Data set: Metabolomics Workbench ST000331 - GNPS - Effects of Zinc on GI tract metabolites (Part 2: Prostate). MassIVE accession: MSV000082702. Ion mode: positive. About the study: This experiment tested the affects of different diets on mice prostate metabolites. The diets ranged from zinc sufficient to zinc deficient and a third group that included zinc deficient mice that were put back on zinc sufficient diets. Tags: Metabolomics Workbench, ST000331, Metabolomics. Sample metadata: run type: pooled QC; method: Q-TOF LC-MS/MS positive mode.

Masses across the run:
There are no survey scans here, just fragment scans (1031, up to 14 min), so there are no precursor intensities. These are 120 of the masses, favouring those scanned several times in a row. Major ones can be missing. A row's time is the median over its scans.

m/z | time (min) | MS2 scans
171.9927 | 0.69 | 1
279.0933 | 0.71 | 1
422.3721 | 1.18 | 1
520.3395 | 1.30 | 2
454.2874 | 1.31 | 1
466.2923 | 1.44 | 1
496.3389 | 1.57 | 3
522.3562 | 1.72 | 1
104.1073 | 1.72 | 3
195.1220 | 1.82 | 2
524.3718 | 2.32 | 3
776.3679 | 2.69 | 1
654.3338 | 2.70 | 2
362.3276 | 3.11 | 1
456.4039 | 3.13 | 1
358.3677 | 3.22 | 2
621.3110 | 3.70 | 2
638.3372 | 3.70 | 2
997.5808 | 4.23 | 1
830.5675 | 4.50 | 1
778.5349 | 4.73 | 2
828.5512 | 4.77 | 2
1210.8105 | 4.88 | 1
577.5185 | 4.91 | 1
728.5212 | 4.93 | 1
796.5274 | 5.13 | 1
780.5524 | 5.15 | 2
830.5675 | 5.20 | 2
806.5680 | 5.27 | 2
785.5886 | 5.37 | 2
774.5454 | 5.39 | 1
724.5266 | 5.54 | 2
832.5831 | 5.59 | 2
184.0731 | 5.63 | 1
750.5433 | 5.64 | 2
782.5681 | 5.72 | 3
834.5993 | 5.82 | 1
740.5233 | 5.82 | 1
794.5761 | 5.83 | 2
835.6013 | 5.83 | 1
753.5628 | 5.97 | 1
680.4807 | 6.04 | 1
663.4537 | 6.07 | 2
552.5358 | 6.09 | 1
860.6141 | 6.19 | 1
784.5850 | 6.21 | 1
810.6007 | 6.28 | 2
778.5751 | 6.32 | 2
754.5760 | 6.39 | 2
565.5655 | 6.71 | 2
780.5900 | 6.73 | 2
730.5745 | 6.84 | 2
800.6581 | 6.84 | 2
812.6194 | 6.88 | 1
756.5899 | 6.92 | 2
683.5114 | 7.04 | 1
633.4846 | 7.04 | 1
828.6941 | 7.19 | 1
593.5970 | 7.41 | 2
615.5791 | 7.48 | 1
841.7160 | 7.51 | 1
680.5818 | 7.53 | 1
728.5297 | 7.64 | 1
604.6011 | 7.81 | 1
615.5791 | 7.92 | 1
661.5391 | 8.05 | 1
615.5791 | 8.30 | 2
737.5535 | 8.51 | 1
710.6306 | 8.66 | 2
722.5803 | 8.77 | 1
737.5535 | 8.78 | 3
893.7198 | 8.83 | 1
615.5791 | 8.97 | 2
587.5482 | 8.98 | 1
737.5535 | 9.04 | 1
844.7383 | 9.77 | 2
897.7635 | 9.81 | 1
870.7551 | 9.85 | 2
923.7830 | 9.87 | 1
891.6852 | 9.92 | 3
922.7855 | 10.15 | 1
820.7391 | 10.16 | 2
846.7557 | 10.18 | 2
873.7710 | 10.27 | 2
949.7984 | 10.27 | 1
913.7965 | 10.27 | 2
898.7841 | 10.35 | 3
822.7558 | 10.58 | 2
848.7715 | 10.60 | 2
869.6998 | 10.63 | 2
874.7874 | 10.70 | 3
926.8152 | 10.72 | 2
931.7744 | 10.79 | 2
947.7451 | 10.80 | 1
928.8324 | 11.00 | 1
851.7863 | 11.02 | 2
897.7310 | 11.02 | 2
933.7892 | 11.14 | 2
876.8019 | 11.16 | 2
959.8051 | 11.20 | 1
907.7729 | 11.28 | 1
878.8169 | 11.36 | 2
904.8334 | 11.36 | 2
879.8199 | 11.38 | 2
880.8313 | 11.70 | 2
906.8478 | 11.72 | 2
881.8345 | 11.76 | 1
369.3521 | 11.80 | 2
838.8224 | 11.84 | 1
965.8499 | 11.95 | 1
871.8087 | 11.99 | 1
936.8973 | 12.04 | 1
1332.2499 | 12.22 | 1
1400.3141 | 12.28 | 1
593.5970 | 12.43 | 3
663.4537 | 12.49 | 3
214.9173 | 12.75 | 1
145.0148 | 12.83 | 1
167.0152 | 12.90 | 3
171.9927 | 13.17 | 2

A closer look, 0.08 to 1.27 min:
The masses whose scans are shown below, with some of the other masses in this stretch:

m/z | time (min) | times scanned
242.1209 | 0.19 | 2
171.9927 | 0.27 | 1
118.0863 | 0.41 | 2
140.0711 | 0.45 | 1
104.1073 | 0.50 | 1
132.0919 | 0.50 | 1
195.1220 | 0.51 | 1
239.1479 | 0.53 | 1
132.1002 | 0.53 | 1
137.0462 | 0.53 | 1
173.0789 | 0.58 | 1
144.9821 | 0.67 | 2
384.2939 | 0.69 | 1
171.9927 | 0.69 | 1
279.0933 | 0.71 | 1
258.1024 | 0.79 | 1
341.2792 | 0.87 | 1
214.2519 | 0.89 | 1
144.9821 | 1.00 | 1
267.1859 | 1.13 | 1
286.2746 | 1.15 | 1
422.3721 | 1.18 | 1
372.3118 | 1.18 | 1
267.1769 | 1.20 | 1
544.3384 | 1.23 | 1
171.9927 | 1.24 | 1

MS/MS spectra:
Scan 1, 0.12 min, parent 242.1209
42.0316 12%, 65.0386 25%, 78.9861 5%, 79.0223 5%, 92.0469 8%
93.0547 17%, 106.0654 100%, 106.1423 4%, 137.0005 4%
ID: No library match. No formula scored well.

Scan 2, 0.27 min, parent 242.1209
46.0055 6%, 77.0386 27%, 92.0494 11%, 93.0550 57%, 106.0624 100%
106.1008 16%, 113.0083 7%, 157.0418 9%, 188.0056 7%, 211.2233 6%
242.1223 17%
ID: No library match. No formula scored well.

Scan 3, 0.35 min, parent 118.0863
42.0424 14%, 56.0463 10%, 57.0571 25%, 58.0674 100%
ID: Best ion formula, uncertain: C5H12NO2+. Much of the strong signal is not assigned to this ion.

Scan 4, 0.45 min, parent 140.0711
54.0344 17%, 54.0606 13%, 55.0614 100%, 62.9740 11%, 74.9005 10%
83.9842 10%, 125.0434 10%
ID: Best ion formula, uncertain: C7H10NO2+. Much of the strong signal is not assigned to this ion.

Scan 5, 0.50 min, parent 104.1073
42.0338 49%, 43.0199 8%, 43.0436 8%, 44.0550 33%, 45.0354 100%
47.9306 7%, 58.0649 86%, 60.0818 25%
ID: Composition C5H14NO+; not identified further. Confidence 1.00.
Assigned peaks:
  60.0818 = C3H10N+
  58.0649 = C3H8N+
  42.0338 = C2H4N+

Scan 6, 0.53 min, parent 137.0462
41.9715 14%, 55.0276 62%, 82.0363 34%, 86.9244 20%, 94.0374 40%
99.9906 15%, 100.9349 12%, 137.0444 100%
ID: C5H5N4O+; most likely C5H4N4O as [M+H]+. No structure assigned. Much of the strong signal is not assigned to this ion.

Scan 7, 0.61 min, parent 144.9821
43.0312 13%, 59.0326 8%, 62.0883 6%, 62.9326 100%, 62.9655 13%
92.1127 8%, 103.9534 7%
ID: Reads as inorganic or metal-containing ion. Confidence 0.80.

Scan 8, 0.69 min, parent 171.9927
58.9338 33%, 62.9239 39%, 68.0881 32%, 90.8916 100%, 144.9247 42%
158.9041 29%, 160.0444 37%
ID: Reads as inorganic or metal-containing ion. Confidence 0.65.

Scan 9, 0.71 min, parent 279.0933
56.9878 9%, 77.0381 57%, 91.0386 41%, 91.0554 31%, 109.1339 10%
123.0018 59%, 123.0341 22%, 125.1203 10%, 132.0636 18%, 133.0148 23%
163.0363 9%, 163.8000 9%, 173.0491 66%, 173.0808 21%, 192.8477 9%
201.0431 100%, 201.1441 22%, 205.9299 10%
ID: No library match. No formula scored well.

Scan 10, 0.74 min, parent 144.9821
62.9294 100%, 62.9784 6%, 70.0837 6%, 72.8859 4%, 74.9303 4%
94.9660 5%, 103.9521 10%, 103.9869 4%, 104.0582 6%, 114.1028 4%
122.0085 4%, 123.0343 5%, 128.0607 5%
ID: Reads as inorganic or metal-containing ion. This scan alone may not settle the call. Confidence 0.78.

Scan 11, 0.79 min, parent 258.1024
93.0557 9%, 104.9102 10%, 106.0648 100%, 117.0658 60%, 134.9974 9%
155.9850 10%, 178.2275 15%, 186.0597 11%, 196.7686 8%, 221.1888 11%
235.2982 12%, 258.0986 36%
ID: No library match. No formula scored well.

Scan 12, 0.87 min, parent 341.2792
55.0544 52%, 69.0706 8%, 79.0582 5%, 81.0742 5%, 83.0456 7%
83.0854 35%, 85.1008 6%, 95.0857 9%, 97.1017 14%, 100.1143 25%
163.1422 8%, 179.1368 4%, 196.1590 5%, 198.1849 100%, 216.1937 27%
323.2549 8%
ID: C19H37N2O3+; most likely C19H36N2O3 as [M+H]+. No structure assigned. Confidence 0.89. Likely class: Fatty Acyls.
Assigned peaks:
  198.1849 = C12H24NO+
  97.1017 = C7H13+
  95.0857 = C7H11+
  85.1008 = C6H13+
  83.0854 = C6H11+
  69.0706 = C5H9+
  55.0544 = C4H7+

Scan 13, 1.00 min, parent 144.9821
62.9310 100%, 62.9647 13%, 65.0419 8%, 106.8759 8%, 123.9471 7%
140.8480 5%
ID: Reads as inorganic or metal-containing ion. Confidence 0.65.

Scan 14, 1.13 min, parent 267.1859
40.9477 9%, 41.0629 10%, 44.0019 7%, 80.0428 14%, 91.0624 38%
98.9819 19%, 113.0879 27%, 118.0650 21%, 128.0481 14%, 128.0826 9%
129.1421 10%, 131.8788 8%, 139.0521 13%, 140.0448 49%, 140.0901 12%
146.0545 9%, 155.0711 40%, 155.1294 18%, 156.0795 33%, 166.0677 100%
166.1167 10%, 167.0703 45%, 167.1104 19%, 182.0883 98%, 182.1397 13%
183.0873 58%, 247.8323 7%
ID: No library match. No formula scored well.

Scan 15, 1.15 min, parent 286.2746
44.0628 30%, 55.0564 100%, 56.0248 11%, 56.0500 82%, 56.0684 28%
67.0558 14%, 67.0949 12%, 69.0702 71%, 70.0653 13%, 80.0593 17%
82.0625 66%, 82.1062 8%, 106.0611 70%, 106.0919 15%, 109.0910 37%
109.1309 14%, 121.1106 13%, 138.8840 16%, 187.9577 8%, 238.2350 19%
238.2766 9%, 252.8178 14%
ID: Best ion formula, uncertain: C17H36NO2+. Much of the strong signal is not assigned to this ion.

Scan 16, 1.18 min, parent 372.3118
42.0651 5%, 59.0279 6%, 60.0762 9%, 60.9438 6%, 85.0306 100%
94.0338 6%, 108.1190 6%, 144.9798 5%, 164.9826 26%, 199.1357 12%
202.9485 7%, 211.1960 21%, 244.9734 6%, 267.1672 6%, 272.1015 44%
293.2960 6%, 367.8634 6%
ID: Best ion formula, uncertain: C21H42NO4+. Much of the strong signal is not assigned to this ion.

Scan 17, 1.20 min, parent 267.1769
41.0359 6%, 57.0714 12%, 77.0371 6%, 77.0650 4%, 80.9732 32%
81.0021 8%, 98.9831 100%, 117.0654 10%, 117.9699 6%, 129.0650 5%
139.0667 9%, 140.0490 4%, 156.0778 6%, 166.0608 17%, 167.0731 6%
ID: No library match. No formula scored well.

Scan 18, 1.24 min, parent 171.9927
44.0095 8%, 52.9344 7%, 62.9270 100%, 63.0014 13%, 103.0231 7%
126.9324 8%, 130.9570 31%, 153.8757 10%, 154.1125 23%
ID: Reads as inorganic or metal-containing ion. Confidence 0.65.

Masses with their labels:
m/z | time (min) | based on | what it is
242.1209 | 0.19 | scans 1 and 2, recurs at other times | unknown (perhaps background, or a peak's tail)
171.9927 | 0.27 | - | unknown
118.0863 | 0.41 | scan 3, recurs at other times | tentatively C5H12NO2+ (the spectrum may be mixed) (perhaps background, or a peak's tail)
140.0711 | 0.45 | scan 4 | tentatively C7H10NO2+ (the spectrum may be mixed)
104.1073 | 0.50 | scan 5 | C5H14NO+
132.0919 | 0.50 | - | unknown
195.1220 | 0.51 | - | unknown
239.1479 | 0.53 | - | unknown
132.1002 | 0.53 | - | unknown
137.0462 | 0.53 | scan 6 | probably C5H4N4O [M+H]+ (the spectrum may be mixed)
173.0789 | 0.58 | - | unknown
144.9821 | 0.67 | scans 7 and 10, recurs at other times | probably an inorganic or metal-containing ion (perhaps background, or a peak's tail)
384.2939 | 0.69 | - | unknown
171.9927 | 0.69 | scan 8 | probably an inorganic or metal-containing ion
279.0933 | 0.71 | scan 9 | unknown
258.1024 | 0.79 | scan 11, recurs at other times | unknown (perhaps background, or a peak's tail)
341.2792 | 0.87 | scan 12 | probably C19H36N2O3 [M+H]+
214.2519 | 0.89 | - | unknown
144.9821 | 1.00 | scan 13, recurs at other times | probably an inorganic or metal-containing ion (perhaps background, or a peak's tail)
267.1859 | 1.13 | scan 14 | unknown
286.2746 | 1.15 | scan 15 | tentatively C17H36NO2+ (the spectrum may be mixed)
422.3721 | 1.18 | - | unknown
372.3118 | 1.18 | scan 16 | tentatively C21H42NO4+ (the spectrum may be mixed)
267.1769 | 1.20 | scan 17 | unknown
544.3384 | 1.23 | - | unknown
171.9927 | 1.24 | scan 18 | probably an inorganic or metal-containing ion